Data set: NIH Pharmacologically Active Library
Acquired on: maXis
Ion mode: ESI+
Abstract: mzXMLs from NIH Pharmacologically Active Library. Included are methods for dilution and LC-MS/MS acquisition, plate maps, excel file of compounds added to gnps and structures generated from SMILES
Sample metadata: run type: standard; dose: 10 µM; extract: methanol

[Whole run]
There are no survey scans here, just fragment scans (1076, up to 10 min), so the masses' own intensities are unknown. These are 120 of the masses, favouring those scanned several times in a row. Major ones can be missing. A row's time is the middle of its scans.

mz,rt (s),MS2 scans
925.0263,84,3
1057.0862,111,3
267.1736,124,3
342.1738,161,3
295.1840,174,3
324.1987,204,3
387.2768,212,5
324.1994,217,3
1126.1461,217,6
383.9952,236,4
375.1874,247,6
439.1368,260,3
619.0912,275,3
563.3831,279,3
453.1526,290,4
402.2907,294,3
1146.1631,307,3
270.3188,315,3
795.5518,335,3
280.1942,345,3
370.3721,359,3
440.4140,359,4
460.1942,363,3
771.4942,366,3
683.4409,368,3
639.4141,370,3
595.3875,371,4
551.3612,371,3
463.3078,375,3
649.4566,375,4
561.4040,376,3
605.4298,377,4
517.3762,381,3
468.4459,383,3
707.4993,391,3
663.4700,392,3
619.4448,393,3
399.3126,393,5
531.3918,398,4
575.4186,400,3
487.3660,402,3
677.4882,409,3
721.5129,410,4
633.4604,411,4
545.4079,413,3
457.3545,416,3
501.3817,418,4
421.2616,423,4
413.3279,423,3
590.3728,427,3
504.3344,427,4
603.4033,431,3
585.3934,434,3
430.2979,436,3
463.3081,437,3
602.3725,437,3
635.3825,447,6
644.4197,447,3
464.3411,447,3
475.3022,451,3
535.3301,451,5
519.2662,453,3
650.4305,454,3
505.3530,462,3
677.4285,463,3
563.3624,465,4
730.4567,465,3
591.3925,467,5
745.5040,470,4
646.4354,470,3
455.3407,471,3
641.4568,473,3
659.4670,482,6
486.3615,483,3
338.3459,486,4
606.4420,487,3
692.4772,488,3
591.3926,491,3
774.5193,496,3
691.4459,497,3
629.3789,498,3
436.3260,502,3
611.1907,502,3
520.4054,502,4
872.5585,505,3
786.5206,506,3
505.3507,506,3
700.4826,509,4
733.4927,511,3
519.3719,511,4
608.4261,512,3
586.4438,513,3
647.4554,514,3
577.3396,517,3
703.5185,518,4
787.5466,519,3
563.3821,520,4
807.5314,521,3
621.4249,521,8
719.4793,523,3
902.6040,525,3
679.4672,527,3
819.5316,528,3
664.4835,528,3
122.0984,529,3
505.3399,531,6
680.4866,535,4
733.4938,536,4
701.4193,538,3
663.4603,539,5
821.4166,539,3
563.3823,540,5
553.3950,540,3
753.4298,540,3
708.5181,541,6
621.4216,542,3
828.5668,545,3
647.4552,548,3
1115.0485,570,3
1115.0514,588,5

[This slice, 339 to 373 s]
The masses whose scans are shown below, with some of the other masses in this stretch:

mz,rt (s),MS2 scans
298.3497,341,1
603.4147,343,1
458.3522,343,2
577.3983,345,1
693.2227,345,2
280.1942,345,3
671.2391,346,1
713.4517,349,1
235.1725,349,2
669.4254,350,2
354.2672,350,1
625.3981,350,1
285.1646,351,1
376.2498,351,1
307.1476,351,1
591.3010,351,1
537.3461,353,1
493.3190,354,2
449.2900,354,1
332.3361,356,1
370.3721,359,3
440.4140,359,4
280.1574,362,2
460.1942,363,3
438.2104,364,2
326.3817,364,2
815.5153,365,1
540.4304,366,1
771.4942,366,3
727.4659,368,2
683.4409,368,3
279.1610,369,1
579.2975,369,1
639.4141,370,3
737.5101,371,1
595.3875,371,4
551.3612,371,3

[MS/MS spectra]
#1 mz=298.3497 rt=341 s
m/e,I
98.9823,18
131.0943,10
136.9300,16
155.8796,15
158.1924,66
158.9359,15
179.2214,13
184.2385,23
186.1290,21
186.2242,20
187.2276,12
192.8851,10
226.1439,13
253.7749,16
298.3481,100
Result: Best ion formula, uncertain: C20H44N+. This scan alone may not settle the call. Some main peaks are unassigned, so the spectrum may be mixed.

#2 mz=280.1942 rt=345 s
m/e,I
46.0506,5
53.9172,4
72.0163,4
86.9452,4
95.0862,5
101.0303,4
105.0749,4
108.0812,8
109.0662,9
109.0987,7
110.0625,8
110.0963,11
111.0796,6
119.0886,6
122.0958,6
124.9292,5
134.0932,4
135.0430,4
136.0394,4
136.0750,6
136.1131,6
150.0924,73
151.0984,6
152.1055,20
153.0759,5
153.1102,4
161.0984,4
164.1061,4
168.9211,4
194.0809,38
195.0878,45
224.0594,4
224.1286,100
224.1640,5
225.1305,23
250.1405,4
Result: Best ion formula, uncertain: C16H26NO3+. (p = 0.70).
Chance of each structure for C16H25NO3 [M+H]+:
Axomadol, COc1cccc(C2(O)CC(O)CCC2CN(C)C)c1 0.13
none of these 0.87
Peak formulas, by exact mass:
m/z 95.0862 C7H11+ loss of C9H15NO3
m/z 108.0812 C7H10N+ loss of C9H16O3
m/z 109.0662 C7H9O+ loss of C9H17NO2
m/z 110.0963 C7H12N+ loss of C9H14O3
m/z 111.0796 C7H11O+ loss of C9H15NO2
m/z 122.0958 C8H12N+ loss of C8H14O3
m/z 135.0430 C8H7O2+ loss of C8H19NO
m/z 136.0394 C7H6NO2+ loss of C9H20O
m/z 136.0750 C8H10NO+ loss of C8H16O2
m/z 136.1131 C9H14N+ loss of C7H12O3
m/z 150.0924 C9H12NO+ loss of C7H14O2
m/z 152.1055 C9H14NO+ loss of C7H12O2
m/z 164.1061 C10H14NO+ loss of C6H12O2
m/z 194.0809 C10H12NO3+ loss of C6H14
m/z 224.1286 C12H18NO3+ loss of C4H8
m/z 224.1640 C13H22NO2+ loss of C3H4O
m/z 250.1405 C14H20NO3+ loss of C2H6

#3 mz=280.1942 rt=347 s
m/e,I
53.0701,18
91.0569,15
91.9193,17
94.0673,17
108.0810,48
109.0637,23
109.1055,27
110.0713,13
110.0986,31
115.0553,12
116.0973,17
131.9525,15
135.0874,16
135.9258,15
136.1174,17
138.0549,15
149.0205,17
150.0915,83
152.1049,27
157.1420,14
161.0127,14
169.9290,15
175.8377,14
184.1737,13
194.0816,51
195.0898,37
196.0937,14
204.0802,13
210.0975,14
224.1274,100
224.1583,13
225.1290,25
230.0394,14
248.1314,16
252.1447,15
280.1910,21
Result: Best ion formula, uncertain: C16H26NO3+. This scan alone may not settle the call.

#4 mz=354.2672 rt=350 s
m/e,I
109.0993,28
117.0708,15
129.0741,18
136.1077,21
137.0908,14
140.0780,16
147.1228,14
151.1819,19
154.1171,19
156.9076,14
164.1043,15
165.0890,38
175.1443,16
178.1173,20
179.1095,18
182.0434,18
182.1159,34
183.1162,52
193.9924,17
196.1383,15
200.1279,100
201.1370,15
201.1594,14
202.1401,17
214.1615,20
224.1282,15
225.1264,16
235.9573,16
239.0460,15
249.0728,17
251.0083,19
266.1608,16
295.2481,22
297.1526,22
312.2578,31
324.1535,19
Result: Best ion formula, uncertain: C20H36NO4+. Some main peaks are unassigned, so the spectrum may be mixed.

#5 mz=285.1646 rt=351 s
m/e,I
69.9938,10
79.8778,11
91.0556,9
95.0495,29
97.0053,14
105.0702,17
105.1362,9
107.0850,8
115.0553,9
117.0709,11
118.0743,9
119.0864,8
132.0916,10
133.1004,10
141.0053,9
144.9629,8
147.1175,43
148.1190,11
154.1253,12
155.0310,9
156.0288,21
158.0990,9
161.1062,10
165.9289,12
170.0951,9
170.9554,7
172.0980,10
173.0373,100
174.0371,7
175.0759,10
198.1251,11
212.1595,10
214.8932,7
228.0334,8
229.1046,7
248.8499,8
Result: Likely formula C15H25O3P ([M+H]+, ion C15H26O3P+). (p = 0.90). Class: Benzene and substituted derivatives. This scan alone may not settle the call.
Peak formulas, by exact mass:
m/z 91.0556 C7H7+ loss of C8H19O3P
m/z 97.0053 CH6O3P+ loss of C14H20
m/z 105.0702 C8H9+ loss of C7H17O3P
m/z 107.0850 C8H11+ loss of C7H15O3P
m/z 115.0553 C9H7+
m/z 117.0709 C9H9+
m/z 119.0864 C9H11+ loss of C6H15O3P
m/z 133.1004 C10H13+ loss of C5H13O3P
m/z 147.1175 C11H15+ loss of C4H11O3P
m/z 173.0373 C7H10O3P+ loss of C8H16

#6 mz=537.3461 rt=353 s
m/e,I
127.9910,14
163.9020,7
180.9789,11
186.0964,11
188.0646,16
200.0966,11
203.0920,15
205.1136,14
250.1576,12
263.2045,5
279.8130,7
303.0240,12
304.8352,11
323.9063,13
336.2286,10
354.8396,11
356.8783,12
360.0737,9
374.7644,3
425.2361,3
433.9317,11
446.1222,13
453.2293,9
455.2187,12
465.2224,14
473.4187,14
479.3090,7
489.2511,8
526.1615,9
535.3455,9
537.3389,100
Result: Best ion formula, uncertain: C28H50NaO8+. This scan alone may not settle the call. Some main peaks are unassigned, so the spectrum may be mixed.

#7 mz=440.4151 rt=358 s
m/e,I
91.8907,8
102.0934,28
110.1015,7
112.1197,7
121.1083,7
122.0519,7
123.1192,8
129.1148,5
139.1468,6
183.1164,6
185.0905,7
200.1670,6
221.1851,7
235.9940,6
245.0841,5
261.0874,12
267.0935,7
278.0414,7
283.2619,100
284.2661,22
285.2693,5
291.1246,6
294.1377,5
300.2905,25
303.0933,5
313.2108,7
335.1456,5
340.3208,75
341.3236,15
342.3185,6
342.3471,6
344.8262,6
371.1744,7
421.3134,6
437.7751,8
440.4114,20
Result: Likely formula C27H53NO3 ([M+H]+, ion C27H54NO3+). (p = 0.89). Class: Fatty Acyls. This scan alone may not settle the call.
Chance of each structure for C27H53NO3 [M+H]+:
CCCCCCCCCCCCCCCC(=O)OCCN1C(C)(C)CC(O)CC1(C)C (in silico) 0.19
none of these 0.81
Peak formulas, by exact mass:
m/z 139.1468 C10H19+
m/z 283.2619 C18H35O2+ loss of C9H19NO
m/z 300.2905 C18H38NO2+ loss of C9H16O
m/z 340.3208 C21H42NO2+ loss of C6H12O
m/z 342.3185 C24H40N+
m/z 440.4114 C27H54NO3+ precursor

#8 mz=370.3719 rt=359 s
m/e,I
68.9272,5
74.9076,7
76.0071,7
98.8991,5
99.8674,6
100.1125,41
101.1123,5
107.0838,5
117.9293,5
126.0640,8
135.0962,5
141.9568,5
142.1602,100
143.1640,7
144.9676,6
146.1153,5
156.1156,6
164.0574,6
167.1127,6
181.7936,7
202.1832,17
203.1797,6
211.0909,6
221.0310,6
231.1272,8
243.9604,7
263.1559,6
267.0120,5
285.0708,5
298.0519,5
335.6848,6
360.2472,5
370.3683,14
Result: Best ion formula, uncertain: C23H48NO2+. This scan alone may not settle the call. (p = 0.77).
Peak formulas, by exact mass:
m/z 100.1125 C6H14N+
m/z 107.0838 C8H11+
m/z 142.1602 C9H20N+
m/z 146.1153 C7H16NO2+
m/z 203.1797 C15H23+
m/z 370.3683 C23H48NO2+ precursor

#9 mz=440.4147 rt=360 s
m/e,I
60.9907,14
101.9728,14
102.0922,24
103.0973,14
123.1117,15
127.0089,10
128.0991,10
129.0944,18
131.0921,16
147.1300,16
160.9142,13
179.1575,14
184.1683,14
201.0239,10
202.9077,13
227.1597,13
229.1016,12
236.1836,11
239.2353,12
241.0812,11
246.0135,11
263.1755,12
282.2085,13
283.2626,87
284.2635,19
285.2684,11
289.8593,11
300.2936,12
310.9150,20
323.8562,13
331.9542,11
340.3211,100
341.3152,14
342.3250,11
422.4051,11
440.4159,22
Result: The ion is C27H54NO3+. This scan alone may not settle the call.

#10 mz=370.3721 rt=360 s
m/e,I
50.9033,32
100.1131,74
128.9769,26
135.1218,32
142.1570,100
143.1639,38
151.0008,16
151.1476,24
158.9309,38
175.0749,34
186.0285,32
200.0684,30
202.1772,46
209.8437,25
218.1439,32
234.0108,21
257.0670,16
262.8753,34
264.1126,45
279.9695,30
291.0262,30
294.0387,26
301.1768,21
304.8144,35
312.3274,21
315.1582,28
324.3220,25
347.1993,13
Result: Best ion formula, uncertain: C23H48NO2+. This scan alone may not settle the call. Some main peaks are unassigned, so the spectrum may be mixed.

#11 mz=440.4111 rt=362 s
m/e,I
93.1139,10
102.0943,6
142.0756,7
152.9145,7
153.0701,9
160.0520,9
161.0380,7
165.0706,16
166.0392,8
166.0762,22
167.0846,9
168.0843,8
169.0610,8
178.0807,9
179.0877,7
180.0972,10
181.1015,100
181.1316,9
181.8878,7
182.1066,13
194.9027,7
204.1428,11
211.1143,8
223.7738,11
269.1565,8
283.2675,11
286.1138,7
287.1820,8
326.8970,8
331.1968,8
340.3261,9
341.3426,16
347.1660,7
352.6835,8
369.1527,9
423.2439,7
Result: The ion is C27H54NO3+. This scan alone may not settle the call.

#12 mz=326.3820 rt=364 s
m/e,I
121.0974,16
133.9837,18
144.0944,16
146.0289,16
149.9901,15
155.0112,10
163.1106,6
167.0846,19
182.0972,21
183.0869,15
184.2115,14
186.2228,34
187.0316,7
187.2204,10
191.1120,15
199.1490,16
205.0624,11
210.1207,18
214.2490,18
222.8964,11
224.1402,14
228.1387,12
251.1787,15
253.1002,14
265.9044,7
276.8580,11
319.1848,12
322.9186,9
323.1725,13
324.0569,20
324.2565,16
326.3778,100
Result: Best ion formula, uncertain: C22H48N+. This scan alone may not settle the call. Some main peaks are unassigned, so the spectrum may be mixed.

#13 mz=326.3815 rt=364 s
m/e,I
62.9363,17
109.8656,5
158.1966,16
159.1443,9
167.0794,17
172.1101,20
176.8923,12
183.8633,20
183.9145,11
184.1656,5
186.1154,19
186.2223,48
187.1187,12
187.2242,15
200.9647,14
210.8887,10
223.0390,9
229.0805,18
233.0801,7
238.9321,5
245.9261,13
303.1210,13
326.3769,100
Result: Best ion formula, uncertain: C22H48N+. This scan alone may not settle the call. Some main peaks are unassigned, so the spectrum may be mixed.

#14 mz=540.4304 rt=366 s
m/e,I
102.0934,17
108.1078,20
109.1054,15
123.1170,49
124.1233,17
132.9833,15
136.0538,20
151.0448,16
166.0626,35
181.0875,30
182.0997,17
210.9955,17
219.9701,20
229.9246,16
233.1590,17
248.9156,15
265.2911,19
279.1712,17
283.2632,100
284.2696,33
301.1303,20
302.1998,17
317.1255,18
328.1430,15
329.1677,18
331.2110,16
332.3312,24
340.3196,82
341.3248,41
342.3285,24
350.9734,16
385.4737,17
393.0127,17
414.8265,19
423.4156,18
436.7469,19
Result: Best ion formula, uncertain: C31H58NO6+. This scan alone may not settle the call. (p = 0.78).
Peak formulas, by exact mass:
m/z 123.1170 C9H15+
m/z 182.0997 C6H16NO5+
m/z 265.2911 C19H37+
m/z 279.1712 C20H23O+
m/z 283.2632 C18H35O2+
m/z 331.2110 C17H31O6+
m/z 332.3312 C23H42N+
m/z 340.3196 C21H42NO2+
m/z 423.4156 C28H55O2+ loss of C3H3NO4

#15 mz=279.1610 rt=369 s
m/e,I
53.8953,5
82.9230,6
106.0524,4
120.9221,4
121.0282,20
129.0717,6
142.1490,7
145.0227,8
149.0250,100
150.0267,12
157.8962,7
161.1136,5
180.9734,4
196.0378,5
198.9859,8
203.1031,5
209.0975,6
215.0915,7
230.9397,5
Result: Likely formula C16H22O4 ([M+H]+, ion C16H23O4+). Some main peaks are unassigned, so the spectrum may be mixed.

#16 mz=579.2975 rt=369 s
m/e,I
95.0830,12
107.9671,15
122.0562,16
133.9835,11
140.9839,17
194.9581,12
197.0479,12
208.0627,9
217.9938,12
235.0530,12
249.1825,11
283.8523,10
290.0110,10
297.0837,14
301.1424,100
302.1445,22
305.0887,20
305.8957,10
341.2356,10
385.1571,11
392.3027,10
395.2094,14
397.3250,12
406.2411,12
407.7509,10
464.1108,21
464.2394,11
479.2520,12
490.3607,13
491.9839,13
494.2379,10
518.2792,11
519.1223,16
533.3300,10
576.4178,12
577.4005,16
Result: Appears at about the same time as scan 15, and the two masses fit one molecule, C16H22O4, as [M+H]+ there and [2M+Na]+ here. That would make the ion C32H44NaO8+.

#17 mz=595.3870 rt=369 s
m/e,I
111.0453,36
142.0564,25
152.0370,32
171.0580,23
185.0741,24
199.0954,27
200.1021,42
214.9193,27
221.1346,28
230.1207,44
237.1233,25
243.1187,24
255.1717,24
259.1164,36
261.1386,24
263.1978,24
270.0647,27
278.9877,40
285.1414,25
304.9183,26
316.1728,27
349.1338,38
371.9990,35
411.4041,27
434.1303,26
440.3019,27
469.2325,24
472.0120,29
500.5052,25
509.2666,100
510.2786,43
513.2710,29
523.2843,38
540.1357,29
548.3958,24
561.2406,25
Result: Best ion formula, uncertain: C33H55O9+. This scan alone may not settle the call.

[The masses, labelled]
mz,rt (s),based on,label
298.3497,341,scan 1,tentatively C20H44N+ (the spectrum may be mixed)
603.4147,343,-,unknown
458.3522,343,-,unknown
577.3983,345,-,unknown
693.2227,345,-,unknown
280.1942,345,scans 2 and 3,tentatively C16H26NO3+
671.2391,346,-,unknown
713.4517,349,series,"probably an ethoxylated polymer, one of a series 44.026 Da apart in neutral mass"
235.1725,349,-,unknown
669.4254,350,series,"probably an ethoxylated polymer, one of a series 44.026 Da apart in neutral mass"
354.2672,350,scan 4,tentatively C20H36NO4+ (the spectrum may be mixed)
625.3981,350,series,"probably an ethoxylated polymer, one of a series 44.026 Da apart in neutral mass"
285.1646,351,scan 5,probably C15H25O3P [M+H]+
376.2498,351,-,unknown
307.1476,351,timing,probably [M+Na]+ of the molecule that gives 285.1646 (C15H25O3P)
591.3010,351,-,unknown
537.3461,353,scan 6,"tentatively C28H50NaO8+ (the spectrum may be mixed), in a PEG-type series, so probably a contaminant"
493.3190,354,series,"probably an ethoxylated polymer, one of a series 44.026 Da apart in neutral mass"
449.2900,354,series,"probably an ethoxylated polymer, one of a series 44.026 Da apart in neutral mass"
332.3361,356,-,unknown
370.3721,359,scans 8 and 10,tentatively C23H48NO2+
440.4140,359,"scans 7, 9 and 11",probably C27H53NO3 [M+H]+
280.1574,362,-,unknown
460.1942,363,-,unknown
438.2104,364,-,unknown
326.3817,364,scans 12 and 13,tentatively C22H48N+ (the spectrum may be mixed)
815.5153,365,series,"probably an ethoxylated polymer, one of a series 44.026 Da apart in neutral mass"
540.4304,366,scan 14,tentatively C31H58NO6+
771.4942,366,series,"probably an ethoxylated polymer, one of a series 44.026 Da apart in neutral mass"
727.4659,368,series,"probably an ethoxylated polymer, one of a series 44.026 Da apart in neutral mass"
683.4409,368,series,"probably an ethoxylated polymer, one of a series 44.026 Da apart in neutral mass"
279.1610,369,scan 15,probably C16H22O4 [M+H]+ (the spectrum may be mixed)
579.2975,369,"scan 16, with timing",probably [2M+Na]+ of the molecule that gives 279.1610 (C16H22O4)
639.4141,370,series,"probably an ethoxylated polymer, one of a series 44.026 Da apart in neutral mass"
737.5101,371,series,"probably an ethoxylated polymer, one of a series 44.026 Da apart in neutral mass"
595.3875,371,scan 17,"tentatively C33H55O9+, in a PEG-type series, so probably a contaminant"
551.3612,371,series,"probably an ethoxylated polymer, one of a series 44.026 Da apart in neutral mass"

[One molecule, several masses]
- At 351 s, 2 masses probably come from one molecule, C15H25O3P: 285.1646 [M+H]+ and 307.1476 [M+Na]+.
- At 369 s, 2 masses probably come from one molecule, C16H22O4: 279.1610 [M+H]+ and 579.2975 [2M+Na]+.